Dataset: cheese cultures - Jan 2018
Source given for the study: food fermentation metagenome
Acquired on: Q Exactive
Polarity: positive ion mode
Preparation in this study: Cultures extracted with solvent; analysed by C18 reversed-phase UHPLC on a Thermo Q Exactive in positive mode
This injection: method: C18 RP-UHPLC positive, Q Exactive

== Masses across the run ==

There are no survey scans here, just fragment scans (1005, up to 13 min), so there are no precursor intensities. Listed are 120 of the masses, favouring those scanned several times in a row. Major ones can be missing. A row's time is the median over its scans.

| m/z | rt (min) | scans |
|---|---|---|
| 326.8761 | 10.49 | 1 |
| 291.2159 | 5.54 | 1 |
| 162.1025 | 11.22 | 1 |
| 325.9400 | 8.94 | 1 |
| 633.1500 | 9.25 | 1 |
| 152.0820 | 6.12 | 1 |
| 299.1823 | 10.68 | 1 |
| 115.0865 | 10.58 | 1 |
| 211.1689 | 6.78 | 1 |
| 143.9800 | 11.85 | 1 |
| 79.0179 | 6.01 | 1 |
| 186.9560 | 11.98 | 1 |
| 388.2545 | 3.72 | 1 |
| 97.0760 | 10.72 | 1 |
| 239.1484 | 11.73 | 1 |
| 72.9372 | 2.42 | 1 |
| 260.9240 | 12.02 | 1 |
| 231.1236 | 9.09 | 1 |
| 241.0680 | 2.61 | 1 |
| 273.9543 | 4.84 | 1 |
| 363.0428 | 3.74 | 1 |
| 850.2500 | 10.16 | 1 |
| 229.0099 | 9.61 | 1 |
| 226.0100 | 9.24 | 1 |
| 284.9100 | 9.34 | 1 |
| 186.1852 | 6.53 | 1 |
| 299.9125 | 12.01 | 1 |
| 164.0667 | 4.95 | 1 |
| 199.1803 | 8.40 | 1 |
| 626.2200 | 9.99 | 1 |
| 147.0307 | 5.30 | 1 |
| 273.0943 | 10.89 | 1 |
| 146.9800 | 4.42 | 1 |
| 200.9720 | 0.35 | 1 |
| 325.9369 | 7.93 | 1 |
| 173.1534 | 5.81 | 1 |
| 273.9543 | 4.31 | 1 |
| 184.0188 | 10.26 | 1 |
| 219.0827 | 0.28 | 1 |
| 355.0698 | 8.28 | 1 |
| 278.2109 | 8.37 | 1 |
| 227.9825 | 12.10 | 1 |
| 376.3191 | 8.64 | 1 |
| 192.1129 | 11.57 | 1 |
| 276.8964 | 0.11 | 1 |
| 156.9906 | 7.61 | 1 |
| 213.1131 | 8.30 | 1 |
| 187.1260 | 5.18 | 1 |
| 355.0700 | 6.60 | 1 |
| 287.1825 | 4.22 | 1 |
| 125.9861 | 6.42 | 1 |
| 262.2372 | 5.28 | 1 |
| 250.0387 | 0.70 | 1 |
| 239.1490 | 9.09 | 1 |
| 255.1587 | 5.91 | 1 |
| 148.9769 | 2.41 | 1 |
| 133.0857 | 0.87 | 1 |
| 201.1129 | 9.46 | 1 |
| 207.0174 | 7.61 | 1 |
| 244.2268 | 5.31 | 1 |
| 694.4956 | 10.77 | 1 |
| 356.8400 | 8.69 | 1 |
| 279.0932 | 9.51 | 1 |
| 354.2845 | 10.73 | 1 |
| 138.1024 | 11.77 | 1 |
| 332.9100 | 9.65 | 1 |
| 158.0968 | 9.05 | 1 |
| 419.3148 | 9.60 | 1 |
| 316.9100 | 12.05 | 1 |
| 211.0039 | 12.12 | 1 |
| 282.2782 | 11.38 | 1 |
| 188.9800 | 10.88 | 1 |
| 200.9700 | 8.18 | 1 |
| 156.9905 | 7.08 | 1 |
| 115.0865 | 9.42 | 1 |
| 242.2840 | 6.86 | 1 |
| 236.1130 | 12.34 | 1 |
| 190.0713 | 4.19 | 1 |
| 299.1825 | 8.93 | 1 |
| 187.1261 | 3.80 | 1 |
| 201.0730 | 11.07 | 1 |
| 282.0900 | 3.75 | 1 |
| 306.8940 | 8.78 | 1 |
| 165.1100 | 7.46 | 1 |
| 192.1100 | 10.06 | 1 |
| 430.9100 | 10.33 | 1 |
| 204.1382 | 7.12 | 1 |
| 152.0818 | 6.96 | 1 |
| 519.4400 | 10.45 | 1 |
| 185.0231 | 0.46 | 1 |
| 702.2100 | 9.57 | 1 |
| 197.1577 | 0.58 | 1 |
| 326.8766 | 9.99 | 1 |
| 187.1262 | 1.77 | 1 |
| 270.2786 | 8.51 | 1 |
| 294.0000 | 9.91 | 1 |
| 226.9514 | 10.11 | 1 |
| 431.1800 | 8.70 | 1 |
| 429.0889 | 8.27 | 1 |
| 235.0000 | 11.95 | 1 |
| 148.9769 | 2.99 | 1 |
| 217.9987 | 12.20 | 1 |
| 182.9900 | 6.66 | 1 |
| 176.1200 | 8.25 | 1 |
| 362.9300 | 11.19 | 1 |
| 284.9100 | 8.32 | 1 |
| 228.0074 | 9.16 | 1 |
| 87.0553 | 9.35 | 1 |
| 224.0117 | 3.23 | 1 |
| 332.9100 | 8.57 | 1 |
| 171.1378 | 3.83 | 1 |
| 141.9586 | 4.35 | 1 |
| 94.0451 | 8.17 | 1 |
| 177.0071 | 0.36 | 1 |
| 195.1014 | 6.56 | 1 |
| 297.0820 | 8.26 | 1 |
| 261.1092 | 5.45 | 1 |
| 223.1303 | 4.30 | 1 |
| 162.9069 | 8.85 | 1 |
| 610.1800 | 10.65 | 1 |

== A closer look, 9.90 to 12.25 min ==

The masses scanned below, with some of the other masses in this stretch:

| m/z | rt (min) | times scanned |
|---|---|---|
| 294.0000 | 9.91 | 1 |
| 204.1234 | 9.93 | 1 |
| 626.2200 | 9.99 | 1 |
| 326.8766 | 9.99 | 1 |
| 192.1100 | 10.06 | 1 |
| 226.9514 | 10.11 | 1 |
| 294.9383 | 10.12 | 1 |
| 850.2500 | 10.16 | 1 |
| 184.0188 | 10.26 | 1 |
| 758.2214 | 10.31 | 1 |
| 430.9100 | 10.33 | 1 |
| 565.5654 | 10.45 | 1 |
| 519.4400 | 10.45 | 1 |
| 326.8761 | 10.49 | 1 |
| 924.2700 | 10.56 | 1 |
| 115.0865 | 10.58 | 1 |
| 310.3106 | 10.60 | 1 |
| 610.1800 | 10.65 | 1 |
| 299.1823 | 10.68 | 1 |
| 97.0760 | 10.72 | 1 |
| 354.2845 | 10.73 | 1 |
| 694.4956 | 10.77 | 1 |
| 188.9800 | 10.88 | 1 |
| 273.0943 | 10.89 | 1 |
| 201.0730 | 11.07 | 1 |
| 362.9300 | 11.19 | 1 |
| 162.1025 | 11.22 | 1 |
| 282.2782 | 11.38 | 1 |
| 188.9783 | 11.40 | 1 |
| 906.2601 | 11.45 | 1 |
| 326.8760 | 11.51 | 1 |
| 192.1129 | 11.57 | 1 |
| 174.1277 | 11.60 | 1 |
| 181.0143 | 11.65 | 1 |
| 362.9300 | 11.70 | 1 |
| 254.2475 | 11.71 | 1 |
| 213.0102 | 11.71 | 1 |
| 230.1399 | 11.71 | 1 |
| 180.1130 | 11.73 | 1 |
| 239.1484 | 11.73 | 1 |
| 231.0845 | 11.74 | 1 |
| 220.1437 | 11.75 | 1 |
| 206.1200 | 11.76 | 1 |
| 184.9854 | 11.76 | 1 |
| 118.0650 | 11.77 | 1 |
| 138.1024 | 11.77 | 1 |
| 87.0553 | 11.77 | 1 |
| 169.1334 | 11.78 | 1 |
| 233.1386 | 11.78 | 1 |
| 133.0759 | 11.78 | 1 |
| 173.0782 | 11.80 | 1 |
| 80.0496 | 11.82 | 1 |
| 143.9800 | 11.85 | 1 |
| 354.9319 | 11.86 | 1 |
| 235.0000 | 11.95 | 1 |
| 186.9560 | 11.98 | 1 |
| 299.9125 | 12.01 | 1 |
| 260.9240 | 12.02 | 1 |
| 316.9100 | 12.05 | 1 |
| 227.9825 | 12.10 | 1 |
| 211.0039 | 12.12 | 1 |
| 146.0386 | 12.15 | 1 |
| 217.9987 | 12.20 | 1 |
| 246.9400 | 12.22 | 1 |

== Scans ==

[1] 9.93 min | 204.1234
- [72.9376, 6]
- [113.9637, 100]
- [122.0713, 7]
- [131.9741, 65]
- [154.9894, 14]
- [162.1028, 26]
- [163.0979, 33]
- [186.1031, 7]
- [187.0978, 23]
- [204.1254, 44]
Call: Ion formula probably C10H14N5+. This scan alone may not settle the call.

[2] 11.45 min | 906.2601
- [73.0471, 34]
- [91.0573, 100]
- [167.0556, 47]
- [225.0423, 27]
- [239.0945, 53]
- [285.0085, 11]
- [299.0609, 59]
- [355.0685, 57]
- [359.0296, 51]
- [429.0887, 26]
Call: Reads as siloxane background ion. Estimated probability 0.95.

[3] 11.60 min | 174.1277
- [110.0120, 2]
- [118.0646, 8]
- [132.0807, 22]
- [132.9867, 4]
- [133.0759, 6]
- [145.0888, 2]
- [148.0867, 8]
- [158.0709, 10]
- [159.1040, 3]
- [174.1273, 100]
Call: [M+H]+ of C12H15N; best candidate, uncertain: 2,2,4-Trimethyl-1,2-dihydroquinoline, CC1=CC(C)(C)Nc2ccccc21. Estimated probability 0.60.
Assigned peaks: 118.0646 = C8H8N+; 132.0807 = C9H10N+; 159.1040 = C11H13N+•; 174.1273 = C12H16N+ (precursor)
Possible structures for C12H15N [M+H]+ (probability): 2,2,4-Trimethyl-1,2-dihydroquinoline, CC1=CC(C)(C)Nc2ccccc21, p=60%; other, p=40%

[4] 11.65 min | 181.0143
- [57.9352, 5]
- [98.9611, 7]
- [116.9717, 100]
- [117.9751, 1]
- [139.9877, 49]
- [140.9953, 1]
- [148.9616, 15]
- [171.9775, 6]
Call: Reads as inorganic or metal-containing ion. Estimated probability 0.80.

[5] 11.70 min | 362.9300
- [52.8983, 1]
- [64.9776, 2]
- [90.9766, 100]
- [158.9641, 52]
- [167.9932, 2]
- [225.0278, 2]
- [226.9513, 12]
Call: Reads as salt cluster ion. Estimated probability 0.97.

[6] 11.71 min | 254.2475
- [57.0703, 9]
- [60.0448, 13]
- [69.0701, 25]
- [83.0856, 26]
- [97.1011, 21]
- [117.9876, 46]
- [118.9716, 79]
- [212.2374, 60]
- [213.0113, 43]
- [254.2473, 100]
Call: The ion is C16H32NO+.

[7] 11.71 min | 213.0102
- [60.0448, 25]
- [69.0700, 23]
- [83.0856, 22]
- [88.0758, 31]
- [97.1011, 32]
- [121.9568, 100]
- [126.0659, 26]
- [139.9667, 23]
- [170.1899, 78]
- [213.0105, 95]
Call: Not annotated.

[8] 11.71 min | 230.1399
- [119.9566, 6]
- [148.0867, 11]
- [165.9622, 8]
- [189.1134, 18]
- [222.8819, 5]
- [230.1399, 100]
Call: Ion formula probably C12H16N5+. Estimated probability 0.87.
Assigned peaks: 148.0867 = C8H10N3+; 189.1134 = C10H13N4+; 230.1399 = C12H16N5+ (precursor)

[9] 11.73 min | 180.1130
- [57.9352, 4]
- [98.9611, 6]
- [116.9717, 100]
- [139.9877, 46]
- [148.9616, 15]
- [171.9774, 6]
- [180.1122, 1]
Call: Reads as inorganic or metal-containing ion. Estimated probability 0.80.

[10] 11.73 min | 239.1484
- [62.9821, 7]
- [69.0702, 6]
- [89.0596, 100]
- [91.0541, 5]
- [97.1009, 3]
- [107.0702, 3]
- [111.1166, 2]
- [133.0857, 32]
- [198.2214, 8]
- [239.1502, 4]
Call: Likely pentaethylene glycol, OCCOCCOCCOCCOCCO or a close isomer (C10H22O6, [M+H]+). Estimated probability 0.81. Class: Organooxygen compounds.
Assigned peaks: 69.0702 = C5H9+; 89.0596 = C4H9O2+; 91.0541 = C7H7+; 133.0857 = C6H13O3+; 239.1502 = C10H23O6+ (precursor)
Possible structures for C10H22O6 [M+H]+ (probability): pentaethylene glycol, OCCOCCOCCOCCOCCO, p=43%; other, p=57%

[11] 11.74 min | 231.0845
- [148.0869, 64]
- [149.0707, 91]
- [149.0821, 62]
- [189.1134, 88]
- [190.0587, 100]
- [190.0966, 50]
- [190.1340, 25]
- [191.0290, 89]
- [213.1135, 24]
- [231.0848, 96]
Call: Not annotated.

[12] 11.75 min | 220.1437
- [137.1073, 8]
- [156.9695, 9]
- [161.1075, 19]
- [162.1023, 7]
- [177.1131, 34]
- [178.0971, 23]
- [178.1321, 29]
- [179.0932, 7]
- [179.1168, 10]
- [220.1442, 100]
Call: Likely formula C12H17N3O ([M+H]+, ion C12H18N3O+). This scan alone may not settle the call. Estimated probability 0.75.
Assigned peaks: 137.1073 = C8H13N2+; 161.1075 = C10H13N2+; 162.1023 = C9H12N3+; 178.0971 = C9H12N3O+; 179.1168 = C10H15N2O+; 220.1442 = C12H18N3O+ (precursor)

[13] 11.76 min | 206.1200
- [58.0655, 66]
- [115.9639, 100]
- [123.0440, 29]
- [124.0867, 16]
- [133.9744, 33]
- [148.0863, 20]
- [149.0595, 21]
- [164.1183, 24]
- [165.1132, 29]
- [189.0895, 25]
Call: No confident match or formula.

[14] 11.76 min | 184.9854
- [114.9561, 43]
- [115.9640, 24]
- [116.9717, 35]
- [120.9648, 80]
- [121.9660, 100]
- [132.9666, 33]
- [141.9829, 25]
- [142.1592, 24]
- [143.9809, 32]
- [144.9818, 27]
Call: Reads as inorganic or metal-containing ion. Estimated probability 0.80.

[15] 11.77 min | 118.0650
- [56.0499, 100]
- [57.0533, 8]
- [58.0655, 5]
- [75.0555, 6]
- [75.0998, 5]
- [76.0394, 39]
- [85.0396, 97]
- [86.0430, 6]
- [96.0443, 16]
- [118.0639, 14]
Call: Ion formula probably C8H8N+.

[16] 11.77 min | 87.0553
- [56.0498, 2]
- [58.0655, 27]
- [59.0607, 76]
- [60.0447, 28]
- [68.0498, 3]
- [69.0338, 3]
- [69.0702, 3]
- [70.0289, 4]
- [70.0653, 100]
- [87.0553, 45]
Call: Likely formula C3H6N2O ([M+H]+, ion C3H7N2O+).

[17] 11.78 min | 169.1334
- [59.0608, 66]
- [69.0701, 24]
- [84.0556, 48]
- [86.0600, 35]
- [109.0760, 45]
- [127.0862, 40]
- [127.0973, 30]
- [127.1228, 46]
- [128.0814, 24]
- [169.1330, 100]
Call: Likely formula C9H16N2O ([M+H]+, ion C9H17N2O+). Estimated probability 0.80.
Assigned peaks: 59.0608 = C2H7N2+; 69.0701 = C5H9+; 86.0600 = C4H8NO+; 109.0760 = C6H9N2+; 127.0862 = C6H11N2O+; 127.1228 = C7H15N2+; 169.1330 = C9H17N2O+ (precursor)

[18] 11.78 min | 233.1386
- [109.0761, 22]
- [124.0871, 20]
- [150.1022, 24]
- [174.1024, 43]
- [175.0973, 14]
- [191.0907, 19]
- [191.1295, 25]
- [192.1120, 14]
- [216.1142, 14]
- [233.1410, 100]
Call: Neutral losses: C3H6 to 191.0907. Ranked ion formulas (unconfirmed): C12H17N4O+, score 0.62. Top candidate: [M+H]+ of C12H16N4O. Under C12H17N4O+: fragments: 192.1120 C10H14N3O+, 191.1295 C10H15N4+, 175.0973 C9H11N4+, 174.1024 C10H12N3+, 150.1022 C8H12N3+, 124.0871 C6H10N3+, 109.0761 C6H9N2+.

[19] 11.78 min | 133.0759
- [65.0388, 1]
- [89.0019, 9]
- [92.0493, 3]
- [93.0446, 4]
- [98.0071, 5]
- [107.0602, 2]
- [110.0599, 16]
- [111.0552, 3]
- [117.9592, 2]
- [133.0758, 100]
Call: Ion formula probably C8H9N2+. This ion alone may not settle the call.

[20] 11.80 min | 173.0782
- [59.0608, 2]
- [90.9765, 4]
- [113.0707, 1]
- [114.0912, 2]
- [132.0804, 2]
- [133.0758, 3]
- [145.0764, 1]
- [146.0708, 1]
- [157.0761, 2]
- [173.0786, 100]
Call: Ion formula probably C6H14NaO4+. This scan alone may not settle the call.

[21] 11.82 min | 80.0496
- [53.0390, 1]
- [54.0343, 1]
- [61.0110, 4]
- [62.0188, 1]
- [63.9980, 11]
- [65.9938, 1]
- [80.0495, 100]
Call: Ion formula probably C5H6N+.

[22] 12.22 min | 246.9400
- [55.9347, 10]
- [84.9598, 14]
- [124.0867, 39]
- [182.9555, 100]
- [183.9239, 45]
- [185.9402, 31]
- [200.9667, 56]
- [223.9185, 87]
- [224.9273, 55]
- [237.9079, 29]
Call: Reads as inorganic or metal-containing ion. Estimated probability 0.80.

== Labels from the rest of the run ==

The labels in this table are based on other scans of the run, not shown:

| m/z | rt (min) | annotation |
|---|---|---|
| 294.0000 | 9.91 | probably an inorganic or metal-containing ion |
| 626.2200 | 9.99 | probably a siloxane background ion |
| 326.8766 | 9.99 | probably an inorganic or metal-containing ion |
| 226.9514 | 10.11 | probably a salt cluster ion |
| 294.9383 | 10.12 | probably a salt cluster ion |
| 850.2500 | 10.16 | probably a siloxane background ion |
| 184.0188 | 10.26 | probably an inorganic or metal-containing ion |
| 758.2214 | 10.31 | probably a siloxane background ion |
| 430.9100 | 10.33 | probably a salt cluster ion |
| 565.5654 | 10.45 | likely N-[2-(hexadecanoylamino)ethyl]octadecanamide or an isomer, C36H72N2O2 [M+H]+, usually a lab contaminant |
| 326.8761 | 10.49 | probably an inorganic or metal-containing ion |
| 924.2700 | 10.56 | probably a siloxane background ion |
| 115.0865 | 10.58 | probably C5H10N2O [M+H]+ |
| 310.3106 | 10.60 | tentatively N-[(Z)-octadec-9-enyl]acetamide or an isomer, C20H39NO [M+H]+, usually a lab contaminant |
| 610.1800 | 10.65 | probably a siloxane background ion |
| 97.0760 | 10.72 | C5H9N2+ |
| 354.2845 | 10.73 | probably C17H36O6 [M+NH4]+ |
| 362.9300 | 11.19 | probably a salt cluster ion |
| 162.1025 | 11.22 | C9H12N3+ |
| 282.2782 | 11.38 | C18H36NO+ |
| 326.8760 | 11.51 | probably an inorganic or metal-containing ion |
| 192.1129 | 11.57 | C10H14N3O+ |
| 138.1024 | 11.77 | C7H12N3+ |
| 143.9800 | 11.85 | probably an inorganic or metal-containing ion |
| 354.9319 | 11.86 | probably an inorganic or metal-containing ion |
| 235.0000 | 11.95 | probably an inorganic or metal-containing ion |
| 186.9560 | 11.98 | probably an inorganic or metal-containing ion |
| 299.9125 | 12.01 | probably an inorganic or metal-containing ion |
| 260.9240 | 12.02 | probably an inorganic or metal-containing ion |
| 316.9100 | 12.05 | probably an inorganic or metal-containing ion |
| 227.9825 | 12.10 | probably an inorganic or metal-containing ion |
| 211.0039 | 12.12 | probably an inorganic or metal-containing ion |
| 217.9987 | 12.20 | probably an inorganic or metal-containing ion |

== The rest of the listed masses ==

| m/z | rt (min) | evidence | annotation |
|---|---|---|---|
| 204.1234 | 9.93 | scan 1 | tentatively C10H14N5+ |
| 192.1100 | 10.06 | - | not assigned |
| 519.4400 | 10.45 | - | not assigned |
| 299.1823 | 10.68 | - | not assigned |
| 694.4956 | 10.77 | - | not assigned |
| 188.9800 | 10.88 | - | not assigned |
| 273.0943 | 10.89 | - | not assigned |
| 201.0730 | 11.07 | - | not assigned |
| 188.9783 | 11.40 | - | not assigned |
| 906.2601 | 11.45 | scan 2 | probably a siloxane background ion |
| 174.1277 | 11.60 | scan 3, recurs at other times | tentatively 2,2,4-Trimethyl-1,2-dihydroquinoline, C12H15N [M+H]+, usually a lab contaminant (perhaps background, or a peak's tail) |
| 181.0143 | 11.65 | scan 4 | probably an inorganic or metal-containing ion |
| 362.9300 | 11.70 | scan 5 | probably a salt cluster ion |
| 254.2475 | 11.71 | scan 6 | probably C16H32NO+ |
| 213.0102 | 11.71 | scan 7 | not assigned |
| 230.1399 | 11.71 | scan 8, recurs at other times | tentatively C12H16N5+ (perhaps background, or a peak's tail) |
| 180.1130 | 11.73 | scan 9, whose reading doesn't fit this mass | not assigned |
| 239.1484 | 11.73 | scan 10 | likely pentaethylene glycol or an isomer, C10H22O6 [M+H]+, usually a lab contaminant |
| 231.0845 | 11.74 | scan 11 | not assigned |
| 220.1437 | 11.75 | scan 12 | probably C12H17N3O [M+H]+ |
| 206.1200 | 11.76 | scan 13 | not assigned |
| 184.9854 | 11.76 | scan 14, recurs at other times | probably an inorganic or metal-containing ion (perhaps background, or a peak's tail) |
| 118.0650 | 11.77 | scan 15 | tentatively C8H8N+ |
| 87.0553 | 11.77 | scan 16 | probably C3H6N2O [M+H]+ |
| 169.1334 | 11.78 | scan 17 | probably C9H16N2O [M+H]+ |
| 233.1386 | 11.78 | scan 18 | not assigned |
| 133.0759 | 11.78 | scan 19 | tentatively C8H9N2+ |
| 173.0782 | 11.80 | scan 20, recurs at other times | tentatively C6H14NaO4+ (perhaps background, or a peak's tail) |
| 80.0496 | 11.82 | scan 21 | tentatively C5H6N+ |
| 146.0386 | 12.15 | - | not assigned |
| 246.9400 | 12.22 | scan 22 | probably an inorganic or metal-containing ion |